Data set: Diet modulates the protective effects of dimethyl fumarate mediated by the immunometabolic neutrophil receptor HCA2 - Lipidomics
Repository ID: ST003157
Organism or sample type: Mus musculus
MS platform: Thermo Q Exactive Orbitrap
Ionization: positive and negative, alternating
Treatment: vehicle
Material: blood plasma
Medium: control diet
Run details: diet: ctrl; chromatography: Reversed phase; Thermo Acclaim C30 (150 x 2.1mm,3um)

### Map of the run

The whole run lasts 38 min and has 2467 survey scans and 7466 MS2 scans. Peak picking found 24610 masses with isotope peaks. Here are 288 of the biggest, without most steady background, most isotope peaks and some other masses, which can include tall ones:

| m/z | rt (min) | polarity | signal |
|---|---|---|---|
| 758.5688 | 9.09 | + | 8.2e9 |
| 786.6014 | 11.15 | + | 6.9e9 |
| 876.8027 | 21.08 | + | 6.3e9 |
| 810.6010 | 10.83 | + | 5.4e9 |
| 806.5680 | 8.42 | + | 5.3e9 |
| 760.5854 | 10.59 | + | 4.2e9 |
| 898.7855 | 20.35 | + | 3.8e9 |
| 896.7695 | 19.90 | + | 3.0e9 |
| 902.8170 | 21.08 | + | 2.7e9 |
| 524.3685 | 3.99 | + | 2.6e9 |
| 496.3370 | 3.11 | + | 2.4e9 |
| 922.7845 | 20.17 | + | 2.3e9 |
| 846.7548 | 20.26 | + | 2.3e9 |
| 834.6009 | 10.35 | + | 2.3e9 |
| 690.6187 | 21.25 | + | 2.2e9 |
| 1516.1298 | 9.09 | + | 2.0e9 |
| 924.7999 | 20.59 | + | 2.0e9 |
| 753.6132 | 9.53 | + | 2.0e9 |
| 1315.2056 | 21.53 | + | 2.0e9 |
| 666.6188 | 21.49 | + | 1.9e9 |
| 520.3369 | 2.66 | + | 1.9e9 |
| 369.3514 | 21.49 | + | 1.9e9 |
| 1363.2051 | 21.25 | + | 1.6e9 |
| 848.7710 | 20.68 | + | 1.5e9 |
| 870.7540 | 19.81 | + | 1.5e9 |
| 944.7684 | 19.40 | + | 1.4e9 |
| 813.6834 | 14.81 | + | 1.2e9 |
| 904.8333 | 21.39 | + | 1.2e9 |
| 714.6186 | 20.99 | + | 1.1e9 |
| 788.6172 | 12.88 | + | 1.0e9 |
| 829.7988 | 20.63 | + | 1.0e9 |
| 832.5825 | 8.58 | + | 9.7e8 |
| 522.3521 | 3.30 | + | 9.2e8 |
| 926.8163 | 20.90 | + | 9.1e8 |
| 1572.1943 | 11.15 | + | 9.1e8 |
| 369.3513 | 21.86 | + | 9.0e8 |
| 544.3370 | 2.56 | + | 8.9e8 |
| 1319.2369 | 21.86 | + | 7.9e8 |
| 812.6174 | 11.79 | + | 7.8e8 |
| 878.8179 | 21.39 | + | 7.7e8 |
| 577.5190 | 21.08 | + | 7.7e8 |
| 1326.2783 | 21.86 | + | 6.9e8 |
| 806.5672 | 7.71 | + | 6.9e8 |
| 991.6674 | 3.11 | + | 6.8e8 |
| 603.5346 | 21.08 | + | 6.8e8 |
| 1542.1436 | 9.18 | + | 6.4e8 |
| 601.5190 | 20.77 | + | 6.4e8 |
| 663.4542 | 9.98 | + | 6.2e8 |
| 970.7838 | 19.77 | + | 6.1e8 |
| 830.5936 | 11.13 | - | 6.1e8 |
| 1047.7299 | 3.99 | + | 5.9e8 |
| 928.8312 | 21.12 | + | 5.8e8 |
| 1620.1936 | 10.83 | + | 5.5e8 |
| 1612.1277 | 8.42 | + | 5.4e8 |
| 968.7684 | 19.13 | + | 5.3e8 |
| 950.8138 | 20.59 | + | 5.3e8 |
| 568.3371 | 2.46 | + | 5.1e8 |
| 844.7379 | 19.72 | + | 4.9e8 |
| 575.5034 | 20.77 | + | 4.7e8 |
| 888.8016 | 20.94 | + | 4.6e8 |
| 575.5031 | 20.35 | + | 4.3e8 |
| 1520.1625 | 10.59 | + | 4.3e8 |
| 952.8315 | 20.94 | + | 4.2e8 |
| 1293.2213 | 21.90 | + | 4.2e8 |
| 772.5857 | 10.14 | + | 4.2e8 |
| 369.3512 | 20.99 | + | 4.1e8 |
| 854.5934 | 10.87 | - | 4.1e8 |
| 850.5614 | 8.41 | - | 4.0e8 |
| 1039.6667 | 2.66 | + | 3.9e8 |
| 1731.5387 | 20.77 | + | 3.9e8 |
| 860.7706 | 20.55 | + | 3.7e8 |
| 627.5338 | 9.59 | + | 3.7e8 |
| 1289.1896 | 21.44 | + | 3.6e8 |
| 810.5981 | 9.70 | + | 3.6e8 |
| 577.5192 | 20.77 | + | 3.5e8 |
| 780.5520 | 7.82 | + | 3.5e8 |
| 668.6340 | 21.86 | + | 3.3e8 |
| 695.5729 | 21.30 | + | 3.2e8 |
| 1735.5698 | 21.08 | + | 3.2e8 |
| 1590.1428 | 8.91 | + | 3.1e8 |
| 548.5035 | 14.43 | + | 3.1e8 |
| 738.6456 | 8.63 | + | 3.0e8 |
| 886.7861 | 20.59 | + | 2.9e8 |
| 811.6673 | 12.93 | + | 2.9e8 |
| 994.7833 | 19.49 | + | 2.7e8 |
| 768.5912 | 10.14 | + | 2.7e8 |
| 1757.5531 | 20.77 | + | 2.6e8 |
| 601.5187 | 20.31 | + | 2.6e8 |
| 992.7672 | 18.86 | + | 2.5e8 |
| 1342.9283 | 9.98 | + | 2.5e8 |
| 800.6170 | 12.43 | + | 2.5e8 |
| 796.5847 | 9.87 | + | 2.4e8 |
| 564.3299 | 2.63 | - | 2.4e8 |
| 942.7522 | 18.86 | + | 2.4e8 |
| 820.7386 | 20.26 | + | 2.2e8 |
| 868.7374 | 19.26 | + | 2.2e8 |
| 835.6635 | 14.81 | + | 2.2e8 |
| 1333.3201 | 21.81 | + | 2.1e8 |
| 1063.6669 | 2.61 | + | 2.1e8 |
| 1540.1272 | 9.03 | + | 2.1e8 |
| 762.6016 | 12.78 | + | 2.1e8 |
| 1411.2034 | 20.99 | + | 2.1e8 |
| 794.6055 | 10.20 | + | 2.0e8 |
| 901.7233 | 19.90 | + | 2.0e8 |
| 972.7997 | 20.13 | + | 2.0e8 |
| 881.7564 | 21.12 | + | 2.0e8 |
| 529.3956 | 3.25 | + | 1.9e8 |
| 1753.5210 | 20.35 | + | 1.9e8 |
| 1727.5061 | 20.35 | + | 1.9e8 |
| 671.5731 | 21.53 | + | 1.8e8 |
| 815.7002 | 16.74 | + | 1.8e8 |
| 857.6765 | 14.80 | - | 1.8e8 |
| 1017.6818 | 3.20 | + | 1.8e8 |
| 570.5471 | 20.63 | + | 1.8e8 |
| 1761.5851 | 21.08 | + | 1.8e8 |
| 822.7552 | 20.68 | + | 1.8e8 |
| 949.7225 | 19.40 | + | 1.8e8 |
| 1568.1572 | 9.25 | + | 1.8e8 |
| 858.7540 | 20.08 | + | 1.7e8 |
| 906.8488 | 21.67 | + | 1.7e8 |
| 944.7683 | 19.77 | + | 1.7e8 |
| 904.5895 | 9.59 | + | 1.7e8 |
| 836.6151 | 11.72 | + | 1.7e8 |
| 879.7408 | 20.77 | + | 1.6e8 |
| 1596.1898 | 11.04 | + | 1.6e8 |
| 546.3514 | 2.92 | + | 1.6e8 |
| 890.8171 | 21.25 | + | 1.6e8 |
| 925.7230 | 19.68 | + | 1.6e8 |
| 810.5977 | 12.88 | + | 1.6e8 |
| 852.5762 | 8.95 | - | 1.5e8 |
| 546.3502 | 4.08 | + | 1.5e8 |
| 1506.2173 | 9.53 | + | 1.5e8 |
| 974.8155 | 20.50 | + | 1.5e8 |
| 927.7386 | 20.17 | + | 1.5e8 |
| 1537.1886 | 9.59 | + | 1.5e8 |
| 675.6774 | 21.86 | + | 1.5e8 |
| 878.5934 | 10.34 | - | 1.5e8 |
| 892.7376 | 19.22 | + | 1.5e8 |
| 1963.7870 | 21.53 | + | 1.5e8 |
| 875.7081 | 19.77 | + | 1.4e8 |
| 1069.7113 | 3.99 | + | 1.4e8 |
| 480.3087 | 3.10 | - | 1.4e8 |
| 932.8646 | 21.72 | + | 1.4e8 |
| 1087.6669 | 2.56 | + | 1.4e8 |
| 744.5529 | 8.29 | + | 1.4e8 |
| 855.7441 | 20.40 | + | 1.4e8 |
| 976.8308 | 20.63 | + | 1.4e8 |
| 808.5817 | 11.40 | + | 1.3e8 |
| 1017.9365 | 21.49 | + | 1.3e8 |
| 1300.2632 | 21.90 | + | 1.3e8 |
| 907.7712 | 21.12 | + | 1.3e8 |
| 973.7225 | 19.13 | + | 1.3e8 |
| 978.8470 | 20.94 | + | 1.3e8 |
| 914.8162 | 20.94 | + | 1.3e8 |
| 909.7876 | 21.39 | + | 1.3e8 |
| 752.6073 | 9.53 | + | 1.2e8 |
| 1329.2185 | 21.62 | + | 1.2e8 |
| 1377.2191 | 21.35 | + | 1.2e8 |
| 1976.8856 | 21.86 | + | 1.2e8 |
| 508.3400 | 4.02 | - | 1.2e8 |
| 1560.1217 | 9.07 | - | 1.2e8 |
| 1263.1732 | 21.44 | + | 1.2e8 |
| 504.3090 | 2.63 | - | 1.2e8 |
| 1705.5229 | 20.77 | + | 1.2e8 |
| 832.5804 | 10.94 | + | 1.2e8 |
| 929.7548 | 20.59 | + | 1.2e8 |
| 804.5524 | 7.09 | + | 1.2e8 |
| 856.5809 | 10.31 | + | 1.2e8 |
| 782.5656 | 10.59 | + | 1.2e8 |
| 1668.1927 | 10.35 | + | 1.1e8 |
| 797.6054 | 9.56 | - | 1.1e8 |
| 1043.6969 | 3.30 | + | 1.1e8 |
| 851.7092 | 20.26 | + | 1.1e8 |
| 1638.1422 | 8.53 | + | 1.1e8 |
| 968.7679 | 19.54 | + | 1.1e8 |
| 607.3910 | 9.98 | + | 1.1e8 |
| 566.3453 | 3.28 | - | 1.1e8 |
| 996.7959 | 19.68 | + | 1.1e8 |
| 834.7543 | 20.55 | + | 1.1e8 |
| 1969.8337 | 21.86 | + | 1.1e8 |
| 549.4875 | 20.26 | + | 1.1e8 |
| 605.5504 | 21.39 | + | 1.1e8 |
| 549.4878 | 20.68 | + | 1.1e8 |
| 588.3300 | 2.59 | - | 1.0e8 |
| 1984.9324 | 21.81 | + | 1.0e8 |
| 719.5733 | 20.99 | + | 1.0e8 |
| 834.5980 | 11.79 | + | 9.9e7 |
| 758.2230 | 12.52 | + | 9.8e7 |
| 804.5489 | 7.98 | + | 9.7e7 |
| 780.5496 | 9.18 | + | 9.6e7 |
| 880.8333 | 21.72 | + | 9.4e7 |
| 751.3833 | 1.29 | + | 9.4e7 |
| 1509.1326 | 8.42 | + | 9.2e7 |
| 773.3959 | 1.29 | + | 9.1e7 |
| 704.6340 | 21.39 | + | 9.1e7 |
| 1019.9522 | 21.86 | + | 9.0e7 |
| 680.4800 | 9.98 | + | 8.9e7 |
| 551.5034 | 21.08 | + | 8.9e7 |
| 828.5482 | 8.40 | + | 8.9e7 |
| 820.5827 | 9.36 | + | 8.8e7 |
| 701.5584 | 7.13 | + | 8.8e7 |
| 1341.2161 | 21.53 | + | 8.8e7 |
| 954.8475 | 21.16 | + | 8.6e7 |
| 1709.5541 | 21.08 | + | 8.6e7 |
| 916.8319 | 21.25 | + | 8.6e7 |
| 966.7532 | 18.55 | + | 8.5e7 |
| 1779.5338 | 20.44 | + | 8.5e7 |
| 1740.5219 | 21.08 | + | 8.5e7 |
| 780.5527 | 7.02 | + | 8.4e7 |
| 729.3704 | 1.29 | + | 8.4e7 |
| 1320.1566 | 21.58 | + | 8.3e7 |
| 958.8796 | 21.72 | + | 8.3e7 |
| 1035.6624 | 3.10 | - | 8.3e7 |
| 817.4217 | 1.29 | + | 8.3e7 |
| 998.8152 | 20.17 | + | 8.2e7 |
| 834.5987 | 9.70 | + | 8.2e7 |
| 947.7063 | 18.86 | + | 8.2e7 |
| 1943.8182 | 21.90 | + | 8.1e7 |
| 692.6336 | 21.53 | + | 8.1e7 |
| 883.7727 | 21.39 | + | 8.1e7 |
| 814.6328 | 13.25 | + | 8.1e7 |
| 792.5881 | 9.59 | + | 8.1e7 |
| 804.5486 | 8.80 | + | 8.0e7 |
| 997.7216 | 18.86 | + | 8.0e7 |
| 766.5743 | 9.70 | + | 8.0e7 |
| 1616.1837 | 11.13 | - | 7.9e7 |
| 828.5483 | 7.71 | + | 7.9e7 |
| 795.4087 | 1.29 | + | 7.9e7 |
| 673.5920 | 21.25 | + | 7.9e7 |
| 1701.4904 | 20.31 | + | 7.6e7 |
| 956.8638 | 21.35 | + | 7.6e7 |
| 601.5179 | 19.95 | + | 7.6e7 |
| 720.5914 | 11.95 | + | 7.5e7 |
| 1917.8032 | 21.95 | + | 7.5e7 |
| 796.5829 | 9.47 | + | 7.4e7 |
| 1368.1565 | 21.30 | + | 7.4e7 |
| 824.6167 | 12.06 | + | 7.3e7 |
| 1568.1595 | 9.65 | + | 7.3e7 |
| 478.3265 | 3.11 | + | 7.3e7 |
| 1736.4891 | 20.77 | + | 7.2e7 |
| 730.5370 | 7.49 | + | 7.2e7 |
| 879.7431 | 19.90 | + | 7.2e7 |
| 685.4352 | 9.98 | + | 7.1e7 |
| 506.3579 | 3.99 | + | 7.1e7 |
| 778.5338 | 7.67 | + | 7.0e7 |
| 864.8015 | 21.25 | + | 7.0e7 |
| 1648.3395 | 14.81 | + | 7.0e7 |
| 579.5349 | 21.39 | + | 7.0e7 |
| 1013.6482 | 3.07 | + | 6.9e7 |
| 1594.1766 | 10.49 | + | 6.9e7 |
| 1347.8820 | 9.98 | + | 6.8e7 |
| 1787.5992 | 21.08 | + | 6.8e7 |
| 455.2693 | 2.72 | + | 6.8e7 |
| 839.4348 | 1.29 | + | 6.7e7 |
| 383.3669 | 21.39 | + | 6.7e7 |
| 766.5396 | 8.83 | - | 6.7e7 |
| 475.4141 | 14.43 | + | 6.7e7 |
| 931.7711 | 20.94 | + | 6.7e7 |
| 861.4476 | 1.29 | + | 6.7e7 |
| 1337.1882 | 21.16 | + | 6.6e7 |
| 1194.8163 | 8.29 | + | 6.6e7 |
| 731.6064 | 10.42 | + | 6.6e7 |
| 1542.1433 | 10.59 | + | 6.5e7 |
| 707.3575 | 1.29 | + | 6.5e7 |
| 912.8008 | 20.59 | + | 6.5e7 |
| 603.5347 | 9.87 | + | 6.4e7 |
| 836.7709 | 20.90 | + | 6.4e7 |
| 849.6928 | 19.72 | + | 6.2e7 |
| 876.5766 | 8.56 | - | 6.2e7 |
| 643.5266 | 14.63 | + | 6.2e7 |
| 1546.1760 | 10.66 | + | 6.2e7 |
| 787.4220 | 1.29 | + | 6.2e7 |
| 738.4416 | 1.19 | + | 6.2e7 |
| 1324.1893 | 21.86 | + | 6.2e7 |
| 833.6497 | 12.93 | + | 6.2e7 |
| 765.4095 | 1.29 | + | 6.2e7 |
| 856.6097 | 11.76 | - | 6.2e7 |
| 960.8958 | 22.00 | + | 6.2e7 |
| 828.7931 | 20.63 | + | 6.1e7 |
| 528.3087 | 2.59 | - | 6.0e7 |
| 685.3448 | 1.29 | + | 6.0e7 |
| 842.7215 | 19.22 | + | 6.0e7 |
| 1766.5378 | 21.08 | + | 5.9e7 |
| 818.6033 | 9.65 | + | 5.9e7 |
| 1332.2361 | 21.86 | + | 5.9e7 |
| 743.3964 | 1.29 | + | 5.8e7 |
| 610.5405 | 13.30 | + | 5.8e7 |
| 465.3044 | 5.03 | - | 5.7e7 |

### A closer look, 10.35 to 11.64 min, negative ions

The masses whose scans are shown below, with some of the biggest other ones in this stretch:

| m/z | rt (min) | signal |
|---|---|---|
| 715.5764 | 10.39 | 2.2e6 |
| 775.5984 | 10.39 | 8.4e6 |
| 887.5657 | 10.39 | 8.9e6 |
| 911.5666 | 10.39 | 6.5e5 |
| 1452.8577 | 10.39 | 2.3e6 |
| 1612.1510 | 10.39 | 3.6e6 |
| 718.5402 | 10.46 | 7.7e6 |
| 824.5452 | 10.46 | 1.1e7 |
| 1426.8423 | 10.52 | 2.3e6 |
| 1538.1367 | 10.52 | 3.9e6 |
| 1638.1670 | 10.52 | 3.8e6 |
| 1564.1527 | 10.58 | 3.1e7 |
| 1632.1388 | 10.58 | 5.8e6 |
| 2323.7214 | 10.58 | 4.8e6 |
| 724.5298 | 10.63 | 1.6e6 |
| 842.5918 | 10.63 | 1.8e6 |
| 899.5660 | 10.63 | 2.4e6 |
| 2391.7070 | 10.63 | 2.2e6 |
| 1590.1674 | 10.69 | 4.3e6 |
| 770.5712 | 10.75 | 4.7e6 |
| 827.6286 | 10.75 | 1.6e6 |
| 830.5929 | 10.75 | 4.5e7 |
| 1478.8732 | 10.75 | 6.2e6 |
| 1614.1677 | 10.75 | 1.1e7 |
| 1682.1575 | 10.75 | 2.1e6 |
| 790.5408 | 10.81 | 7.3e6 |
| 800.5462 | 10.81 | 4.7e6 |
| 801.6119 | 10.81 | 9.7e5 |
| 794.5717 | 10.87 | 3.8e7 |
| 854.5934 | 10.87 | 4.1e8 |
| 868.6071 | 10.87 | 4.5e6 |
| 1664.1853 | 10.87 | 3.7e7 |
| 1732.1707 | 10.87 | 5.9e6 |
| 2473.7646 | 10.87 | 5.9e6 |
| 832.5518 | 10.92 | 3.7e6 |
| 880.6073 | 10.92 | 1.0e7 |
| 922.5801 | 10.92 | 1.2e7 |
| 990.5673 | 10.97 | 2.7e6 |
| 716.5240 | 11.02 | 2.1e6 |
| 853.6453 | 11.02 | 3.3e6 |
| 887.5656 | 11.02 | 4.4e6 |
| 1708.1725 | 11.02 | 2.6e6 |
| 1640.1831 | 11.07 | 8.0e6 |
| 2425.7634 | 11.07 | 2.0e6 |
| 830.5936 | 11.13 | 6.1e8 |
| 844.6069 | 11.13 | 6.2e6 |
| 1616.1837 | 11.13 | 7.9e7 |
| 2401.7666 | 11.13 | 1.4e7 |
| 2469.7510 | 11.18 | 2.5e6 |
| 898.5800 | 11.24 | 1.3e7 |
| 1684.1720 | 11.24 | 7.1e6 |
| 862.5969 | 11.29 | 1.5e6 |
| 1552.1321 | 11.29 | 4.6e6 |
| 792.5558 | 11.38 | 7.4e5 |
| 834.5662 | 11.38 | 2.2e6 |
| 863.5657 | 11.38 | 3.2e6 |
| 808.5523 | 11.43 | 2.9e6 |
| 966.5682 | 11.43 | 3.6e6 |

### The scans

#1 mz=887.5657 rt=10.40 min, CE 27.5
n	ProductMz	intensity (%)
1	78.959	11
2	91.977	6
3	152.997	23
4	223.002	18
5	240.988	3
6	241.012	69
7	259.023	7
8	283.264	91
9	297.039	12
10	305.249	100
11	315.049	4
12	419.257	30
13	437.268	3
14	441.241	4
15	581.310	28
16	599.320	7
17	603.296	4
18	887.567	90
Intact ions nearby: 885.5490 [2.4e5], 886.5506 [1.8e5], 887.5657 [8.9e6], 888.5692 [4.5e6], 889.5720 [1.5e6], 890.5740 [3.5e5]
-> Fragments are those of a phosphatidylinositol. Mass fits PI 18:0_20:3, C47H85O13P, as [M-H]-.
Peaks: 78.959: O3P- | 152.997: C3H6O5P- | 223.002: C6H8O7P- | 241.012: C6H10O8P- | 259.023: C6H12O9P- | 283.264: C18H35O2- | 297.039: C9H14O9P- | 305.249: C20H33O2- | 315.049: C9H16O10P- | 419.257: C21H40O6P- | 441.241: C23H38O6P- | 581.310: C27H50O11P- | 599.320: C27H52O12P- | 887.567: precursor

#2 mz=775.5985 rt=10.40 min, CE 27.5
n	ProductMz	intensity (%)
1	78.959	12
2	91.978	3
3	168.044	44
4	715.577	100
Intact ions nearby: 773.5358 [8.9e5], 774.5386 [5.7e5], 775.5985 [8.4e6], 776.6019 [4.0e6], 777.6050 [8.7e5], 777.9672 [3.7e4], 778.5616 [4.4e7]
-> SM 36:1;O2, C41H83N2O6P, [M+HCOO]-; sphingomyelin by its class-specific fragments.
Peaks: 78.959: O3P- | 168.044: C4H11NO4P- | 715.577: C40H80N2O6P- loss of C2H4O2

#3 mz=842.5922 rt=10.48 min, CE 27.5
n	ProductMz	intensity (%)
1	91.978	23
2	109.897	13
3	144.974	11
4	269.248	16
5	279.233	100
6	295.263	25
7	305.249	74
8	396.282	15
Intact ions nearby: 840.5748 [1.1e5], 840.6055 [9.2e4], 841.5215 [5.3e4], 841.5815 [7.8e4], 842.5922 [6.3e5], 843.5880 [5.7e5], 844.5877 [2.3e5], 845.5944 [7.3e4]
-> Ion C46H85NO10P-, likely [M+HCOO]- of C45H84NO8P; structure open. Confidence 0.96. Class: Glycerophospholipids.
Peaks: 269.248: C17H33O2- | 279.233: C18H31O2- | 295.263: C19H35O2- | 305.249: C20H33O2-

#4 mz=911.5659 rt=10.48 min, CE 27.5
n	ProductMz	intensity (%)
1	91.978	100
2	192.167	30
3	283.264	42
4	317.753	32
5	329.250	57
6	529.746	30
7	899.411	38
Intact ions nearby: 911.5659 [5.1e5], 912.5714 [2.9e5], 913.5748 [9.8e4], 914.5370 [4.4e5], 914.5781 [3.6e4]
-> Ion formula probably C49H84O13P-. Much of the strong signal is not assigned to this ion.

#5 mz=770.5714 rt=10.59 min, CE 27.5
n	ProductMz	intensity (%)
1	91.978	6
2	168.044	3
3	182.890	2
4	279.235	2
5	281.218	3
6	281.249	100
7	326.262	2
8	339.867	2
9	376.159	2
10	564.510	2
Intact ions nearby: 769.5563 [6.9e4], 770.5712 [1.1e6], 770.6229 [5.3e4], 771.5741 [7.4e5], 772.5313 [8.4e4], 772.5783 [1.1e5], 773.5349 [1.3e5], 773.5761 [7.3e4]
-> Ion C43H81NO8P-, likely [M-H]- of C43H82NO8P; structure open. Confidence 0.96. Class: Glycerophospholipids.
Possible structures for C43H82NO8P [M-H]- (probability): 14% PE-NMe2(18:1(11Z)/18:1(9Z)), CCCCCCC=CCCCCCCCCCC(=O)OCC(COP(=O)(O)OCCN(C)C)OC(=O)CCCCCCCC=CCCCCCCCC | 86% none of these
Peaks: 281.249: C18H33O2-

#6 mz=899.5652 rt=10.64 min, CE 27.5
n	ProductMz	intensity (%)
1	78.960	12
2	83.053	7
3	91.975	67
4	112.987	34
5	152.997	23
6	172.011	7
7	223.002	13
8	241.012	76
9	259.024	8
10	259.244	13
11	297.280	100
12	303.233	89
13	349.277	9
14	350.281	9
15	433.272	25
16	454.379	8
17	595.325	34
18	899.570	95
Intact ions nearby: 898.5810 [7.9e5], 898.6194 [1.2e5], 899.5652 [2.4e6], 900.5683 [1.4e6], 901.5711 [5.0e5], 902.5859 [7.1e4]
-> [M-H]- of PI 19:0_20:4, C48H85O13P (rule-based lipid annotation).
Peaks: 78.960: O3P- | 152.997: C3H6O5P- | 223.002: C6H8O7P- | 241.012: C6H10O8P- | 259.244: C19H31- | 297.280: C19H37O2- | 303.233: C20H31O2- | 349.277: C22H37O3- | 433.272: C22H42O6P- | 595.325: C28H52O11P- | 899.570: precursor

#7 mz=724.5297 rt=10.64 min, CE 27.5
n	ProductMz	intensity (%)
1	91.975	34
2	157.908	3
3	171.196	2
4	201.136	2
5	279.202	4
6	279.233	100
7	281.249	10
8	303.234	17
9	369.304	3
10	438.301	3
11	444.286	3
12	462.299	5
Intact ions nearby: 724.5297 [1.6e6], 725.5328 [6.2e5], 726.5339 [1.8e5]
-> Ion C41H75NO7P-, likely [M-H]- of C41H76NO7P; structure open. Confidence 0.94. Class: Glycerophospholipids.
Peaks: 279.233: C18H31O2- | 281.249: C18H33O2- | 303.234: C20H31O2- | 462.299: C23H45NO6P-

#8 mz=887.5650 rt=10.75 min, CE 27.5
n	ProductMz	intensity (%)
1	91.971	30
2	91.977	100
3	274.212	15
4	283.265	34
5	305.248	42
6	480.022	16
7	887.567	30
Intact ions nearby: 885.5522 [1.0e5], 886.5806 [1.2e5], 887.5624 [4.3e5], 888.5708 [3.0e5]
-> Ion formula C47H84O13P-; adduct and structure open.

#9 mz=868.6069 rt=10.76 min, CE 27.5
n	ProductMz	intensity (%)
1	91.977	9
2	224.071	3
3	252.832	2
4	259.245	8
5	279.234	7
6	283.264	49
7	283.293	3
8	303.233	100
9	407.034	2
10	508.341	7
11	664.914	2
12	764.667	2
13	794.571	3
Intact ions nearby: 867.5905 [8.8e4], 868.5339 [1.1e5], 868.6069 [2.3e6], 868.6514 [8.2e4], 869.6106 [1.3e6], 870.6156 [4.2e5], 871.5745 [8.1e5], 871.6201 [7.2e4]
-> PC 18:0_20:4, C46H84NO8P, [M+CH3COO]-; phosphatidylcholine by its class-specific fragments.
Peaks: 259.245: C19H31- | 279.234: C18H31O2- | 283.264: C18H35O2- | 303.233: C20H31O2- | 508.341: C25H51NO7P-

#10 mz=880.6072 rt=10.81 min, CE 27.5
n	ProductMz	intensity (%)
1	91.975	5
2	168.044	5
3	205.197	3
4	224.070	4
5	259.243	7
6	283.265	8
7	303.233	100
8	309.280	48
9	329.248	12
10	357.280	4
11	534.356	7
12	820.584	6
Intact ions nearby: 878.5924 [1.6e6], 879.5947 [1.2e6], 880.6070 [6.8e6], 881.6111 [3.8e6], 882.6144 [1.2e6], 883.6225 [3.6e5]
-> phosphatidylcholine; PC 20:1_20:4; C48H86NO8P; [M+HCOO]-.
Peaks: 168.044: C4H11NO4P- | 259.243: C19H31- | 283.265: C18H35O2- | 303.233: C20H31O2- | 309.280: C20H37O2- | 329.248: C22H33O2- | 357.280: C24H37O2- | 534.356: C27H53NO7P- | 820.584: C47H83NO8P- loss of C2H4O2

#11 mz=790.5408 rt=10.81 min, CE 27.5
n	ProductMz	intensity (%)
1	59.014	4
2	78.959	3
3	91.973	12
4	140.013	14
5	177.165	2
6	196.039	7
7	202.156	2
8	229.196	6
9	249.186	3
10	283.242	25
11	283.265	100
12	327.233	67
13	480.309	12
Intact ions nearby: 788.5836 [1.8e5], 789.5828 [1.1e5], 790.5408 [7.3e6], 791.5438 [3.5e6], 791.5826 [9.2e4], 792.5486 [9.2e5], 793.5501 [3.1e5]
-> phosphatidylethanolamine; PE 18:0_22:6; C45H78NO8P; [M-H]-.
Peaks: 140.013: C2H7NO4P- | 196.039: C5H11NO5P- | 229.196: C17H25- | 283.265: C18H35O2- | 480.309: C23H47NO7P-

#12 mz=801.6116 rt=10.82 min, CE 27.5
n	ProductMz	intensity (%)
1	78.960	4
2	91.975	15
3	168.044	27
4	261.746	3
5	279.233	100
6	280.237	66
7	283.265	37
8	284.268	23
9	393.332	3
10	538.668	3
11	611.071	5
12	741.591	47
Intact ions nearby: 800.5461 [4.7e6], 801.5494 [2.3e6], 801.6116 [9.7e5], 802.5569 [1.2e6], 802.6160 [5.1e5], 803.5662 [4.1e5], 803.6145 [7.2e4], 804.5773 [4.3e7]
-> Ion C44H86N2O8P-, likely [M+HCOO]- of C43H85N2O6P; structure open. Confidence 0.97. Class: Sphingolipids.
Peaks: 168.044: C4H11NO4P- | 279.233: C18H31O2- | 283.265: C18H35O2- | 741.591: C42H82N2O6P- loss of C2H4O2

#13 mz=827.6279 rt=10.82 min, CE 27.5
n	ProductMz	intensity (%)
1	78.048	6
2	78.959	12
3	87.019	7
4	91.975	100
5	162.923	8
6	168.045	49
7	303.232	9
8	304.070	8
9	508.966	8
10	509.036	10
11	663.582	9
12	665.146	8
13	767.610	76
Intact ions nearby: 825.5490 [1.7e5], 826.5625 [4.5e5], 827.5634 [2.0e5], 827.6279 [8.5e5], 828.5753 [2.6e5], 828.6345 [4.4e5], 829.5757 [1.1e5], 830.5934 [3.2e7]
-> [M+HCOO]- of SM 40:3;O2, C45H87N2O6P (rule-based lipid annotation).
Peaks: 78.959: O3P- | 87.019: C2H3N2O2- | 168.045: C4H11NO4P- | 767.610: C44H84N2O6P- loss of C2H4O2

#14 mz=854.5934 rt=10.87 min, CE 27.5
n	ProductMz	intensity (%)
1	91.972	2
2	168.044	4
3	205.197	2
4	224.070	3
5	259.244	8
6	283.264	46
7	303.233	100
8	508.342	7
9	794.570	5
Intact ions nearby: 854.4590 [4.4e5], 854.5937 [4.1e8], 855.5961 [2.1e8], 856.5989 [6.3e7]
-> Appears at about the same time as scan 9, and the two masses fit one molecule, C46H84NO8P, as [M+CH3COO]- there and [M+HCOO]- here. [M+HCOO]- of PC 18:0_20:4, C46H84NO8P (rule-based lipid annotation).
Peaks: 168.044: C4H11NO4P- | 259.244: C19H31- | 283.264: C18H35O2- | 303.233: C20H31O2- | 508.342: C25H51NO7P- | 794.570: C45H81NO8P- loss of C2H4O2

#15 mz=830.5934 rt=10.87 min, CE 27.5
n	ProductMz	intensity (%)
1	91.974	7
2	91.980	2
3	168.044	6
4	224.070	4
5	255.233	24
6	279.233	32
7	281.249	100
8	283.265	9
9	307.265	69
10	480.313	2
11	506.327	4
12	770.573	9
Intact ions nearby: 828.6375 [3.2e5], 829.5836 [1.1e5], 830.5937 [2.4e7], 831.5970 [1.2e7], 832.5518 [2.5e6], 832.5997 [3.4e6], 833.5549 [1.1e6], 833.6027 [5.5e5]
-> phosphatidylcholine; PC 18:1_18:1; C44H84NO8P; [M+HCOO]-.
Peaks: 168.044: C4H11NO4P- | 255.233: C16H31O2- | 279.233: C18H31O2- | 281.249: C18H33O2- | 283.265: C18H35O2- | 307.265: C20H35O2- | 770.573: C43H81NO8P- loss of C2H4O2

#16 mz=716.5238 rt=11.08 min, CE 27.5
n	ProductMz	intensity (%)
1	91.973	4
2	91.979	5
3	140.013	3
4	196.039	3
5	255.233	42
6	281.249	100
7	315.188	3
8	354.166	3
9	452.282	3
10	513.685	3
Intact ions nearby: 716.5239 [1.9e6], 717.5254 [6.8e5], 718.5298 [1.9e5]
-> The fragments point to phosphatidylethanolamine: PE 16:0_18:1, C39H76NO8P, [M-H]-. Double-bond positions are not determined.
Peaks: 255.233: C16H31O2- | 281.249: C18H33O2-

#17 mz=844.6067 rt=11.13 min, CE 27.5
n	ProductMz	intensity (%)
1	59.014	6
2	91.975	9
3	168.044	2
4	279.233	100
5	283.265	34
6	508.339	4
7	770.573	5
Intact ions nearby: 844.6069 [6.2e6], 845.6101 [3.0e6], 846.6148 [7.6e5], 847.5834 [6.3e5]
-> Level 3: PC 18:0_18:2 | C44H84NO8P | [M+CH3COO]-.
Peaks: 59.014: C2H3O2- | 279.233: C18H31O2- | 283.265: C18H35O2- | 770.573: C43H81NO8P- loss of C3H6O2

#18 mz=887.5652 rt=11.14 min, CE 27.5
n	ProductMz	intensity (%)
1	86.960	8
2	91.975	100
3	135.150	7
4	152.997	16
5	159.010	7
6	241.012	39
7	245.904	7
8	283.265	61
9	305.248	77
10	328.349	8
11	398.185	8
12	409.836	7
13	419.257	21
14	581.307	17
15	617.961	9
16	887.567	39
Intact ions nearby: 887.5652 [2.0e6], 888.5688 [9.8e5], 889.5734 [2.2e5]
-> Fragments are those of a phosphatidylinositol. Mass fits PI 18:0_20:3, C47H85O13P, as [M-H]-.
Peaks: 152.997: C3H6O5P- | 241.012: C6H10O8P- | 283.265: C18H35O2- | 305.248: C20H33O2- | 419.257: C21H40O6P- | 887.567: precursor

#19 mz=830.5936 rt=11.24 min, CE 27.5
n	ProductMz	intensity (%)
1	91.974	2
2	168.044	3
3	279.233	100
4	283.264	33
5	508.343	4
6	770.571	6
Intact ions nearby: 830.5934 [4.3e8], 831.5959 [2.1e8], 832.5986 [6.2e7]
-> Appears at about the same time as scan 17, and together they fit one molecule, C44H84NO8P, as [M+CH3COO]- there and [M+HCOO]- here. Fragments are those of a phosphatidylcholine. Mass fits PC 18:0_18:2, C44H84NO8P, as [M+HCOO]-.
Peaks: 279.233: C18H31O2- | 283.264: C18H35O2- | 770.571: C43H81NO8P- loss of C2H4O2

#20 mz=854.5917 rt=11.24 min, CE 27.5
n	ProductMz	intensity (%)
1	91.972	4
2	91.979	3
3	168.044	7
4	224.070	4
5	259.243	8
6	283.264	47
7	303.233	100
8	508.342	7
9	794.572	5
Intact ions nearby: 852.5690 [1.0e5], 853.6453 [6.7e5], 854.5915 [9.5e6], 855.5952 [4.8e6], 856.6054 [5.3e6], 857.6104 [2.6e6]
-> This mass peaks at the same time as that of scan 9, and the two masses fit one molecule, C46H84NO8P, as [M+CH3COO]- there and [M+HCOO]- here. Lipid: PC 18:0_20:4 (C46H84NO8P, [M+HCOO]-).
Peaks: 168.044: C4H11NO4P- | 224.070: C7H15NO5P- | 259.243: C19H31- | 283.264: C18H35O2- | 303.233: C20H31O2- | 508.342: C25H51NO7P- | 794.572: C45H81NO8P- loss of C2H4O2

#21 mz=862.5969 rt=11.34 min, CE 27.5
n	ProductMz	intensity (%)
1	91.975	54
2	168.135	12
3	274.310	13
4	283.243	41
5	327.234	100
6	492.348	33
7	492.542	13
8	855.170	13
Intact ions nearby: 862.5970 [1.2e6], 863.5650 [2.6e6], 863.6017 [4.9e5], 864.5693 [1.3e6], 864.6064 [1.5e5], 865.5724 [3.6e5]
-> Lipid PC O-40:7 (C48H84NO7P, [M+HCOO]-); chains and positions are not fixed. Confidence 0.94.
Peaks: 283.243: C21H31-

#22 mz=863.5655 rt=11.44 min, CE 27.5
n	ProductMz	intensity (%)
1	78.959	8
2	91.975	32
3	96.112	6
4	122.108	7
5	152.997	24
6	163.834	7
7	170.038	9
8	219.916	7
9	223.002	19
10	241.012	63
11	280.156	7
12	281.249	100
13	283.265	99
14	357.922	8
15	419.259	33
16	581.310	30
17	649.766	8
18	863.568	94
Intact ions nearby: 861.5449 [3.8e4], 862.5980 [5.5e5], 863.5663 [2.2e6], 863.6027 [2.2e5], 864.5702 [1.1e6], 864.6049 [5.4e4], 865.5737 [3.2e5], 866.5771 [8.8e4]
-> PI 18:0_18:1, C45H85O13P, [M-H]-; phosphatidylinositol by its class-specific fragments.
Peaks: 78.959: O3P- | 152.997: C3H6O5P- | 223.002: C6H8O7P- | 241.012: C6H10O8P- | 281.249: C18H33O2- | 283.265: C18H35O2- | 581.310: C27H50O11P- | 863.568: precursor

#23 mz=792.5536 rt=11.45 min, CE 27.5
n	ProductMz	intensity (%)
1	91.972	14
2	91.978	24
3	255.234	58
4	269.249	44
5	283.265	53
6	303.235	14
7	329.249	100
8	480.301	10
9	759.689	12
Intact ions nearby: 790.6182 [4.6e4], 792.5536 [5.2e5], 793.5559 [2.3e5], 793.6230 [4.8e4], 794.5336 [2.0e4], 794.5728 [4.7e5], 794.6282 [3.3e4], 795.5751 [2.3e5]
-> Ion C45H79NO8P-, likely [M-H]- of C45H80NO8P; structure open. Confidence 0.95.
Peaks: 255.234: C16H31O2- | 269.249: C17H33O2- | 283.265: C18H35O2- | 303.235: C20H31O2- | 329.249: C22H33O2-

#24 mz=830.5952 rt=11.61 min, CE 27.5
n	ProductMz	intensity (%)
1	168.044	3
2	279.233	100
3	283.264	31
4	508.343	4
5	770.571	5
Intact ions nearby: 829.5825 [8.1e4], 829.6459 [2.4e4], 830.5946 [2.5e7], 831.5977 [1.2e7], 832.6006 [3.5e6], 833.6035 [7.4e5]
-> This mass peaks at the same time as that of scan 17, and the two masses fit one molecule, C44H84NO8P, as [M+CH3COO]- there and [M+HCOO]- here. Level 3: PC 18:0_18:2 | C44H84NO8P | [M+HCOO]-.
Peaks: 279.233: C18H31O2- | 283.264: C18H35O2- | 508.343: C25H51NO7P- | 770.571: C43H81NO8P- loss of C2H4O2

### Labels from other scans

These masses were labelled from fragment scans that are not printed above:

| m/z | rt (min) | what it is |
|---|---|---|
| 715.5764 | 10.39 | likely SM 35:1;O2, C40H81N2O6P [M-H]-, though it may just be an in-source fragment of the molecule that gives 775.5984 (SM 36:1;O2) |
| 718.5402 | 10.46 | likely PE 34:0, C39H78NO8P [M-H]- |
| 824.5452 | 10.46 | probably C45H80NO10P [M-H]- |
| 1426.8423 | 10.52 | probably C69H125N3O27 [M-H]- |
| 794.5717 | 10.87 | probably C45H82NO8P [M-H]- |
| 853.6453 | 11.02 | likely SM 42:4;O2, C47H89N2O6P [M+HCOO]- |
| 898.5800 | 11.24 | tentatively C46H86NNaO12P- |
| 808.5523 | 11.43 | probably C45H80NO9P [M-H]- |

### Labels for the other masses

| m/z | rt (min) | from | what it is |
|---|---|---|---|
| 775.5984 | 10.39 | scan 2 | SM 36:1;O2, C41H83N2O6P [M+HCOO]- |
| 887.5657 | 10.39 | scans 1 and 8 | PI 18:0_20:3, C47H85O13P [M-H]- |
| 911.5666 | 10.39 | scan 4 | tentatively C49H84O13P- (the spectrum may be mixed) |
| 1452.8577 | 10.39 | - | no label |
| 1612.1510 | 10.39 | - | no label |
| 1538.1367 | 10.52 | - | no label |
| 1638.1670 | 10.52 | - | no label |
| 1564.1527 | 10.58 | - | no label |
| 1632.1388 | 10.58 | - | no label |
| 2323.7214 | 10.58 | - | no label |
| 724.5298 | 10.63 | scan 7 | probably C41H76NO7P [M-H]- |
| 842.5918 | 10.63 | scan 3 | probably C45H84NO8P [M+HCOO]- |
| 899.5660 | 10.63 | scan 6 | PI 19:0_20:4, C48H85O13P [M-H]- |
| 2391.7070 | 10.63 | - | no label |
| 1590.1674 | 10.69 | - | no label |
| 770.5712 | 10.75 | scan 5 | probably C43H82NO8P [M-H]- |
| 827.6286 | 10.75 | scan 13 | SM 40:3;O2, C45H87N2O6P [M+HCOO]- |
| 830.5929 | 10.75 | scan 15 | PC 18:1_18:1, C44H84NO8P [M+HCOO]- |
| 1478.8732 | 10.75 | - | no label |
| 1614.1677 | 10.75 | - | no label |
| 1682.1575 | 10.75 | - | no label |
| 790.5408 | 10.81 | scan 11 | PE 18:0_22:6, C45H78NO8P [M-H]- |
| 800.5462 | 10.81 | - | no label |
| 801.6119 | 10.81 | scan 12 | probably C43H85N2O6P [M+HCOO]- |
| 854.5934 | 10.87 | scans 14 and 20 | PC 18:0_20:4, C46H84NO8P [M+HCOO]- |
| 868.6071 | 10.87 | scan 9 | PC 18:0_20:4, C46H84NO8P [M+CH3COO]- |
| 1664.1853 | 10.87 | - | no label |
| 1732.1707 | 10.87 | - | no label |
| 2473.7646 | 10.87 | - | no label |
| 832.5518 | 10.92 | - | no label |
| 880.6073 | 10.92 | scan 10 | PC 20:1_20:4, C48H86NO8P [M+HCOO]- |
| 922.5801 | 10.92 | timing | probably [M+HCOO+HCOONa]- of the molecule that gives 854.5934 (PC 18:0_20:4) |
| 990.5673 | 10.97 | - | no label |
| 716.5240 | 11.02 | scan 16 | PE 16:0_18:1, C39H76NO8P [M-H]- |
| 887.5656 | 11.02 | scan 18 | PI 18:0_20:3, C47H85O13P [M-H]- |
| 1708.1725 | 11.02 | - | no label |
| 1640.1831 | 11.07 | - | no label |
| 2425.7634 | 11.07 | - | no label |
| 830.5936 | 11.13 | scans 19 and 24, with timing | probably [M+HCOO]- of the molecule that gives 844.6069 (PC 18:0_18:2) |
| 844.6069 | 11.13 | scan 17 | PC 18:0_18:2, C44H84NO8P [M+CH3COO]- |
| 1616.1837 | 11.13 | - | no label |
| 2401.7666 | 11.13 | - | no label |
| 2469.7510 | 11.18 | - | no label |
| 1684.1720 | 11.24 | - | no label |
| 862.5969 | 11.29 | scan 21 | PC O-40:7, C48H84NO7P [M+HCOO]- |
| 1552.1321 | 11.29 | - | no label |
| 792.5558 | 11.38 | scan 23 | probably C45H80NO8P [M-H]- |
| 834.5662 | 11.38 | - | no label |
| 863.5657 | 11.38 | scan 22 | PI 18:0_18:1, C45H85O13P [M-H]- |
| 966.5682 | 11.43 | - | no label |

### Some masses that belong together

- At 10.87 min, 2 masses probably come from one molecule, PC 18:0_20:4 (C46H84NO8P): 854.5934 [M+HCOO]- and 922.5801 [M+HCOO+HCOONa]-.
- At 11.13 min, 2 masses probably come from one molecule, PC 18:0_18:2 (C44H84NO8P): 844.6069 [M+CH3COO]- and 830.5936 [M+HCOO]-.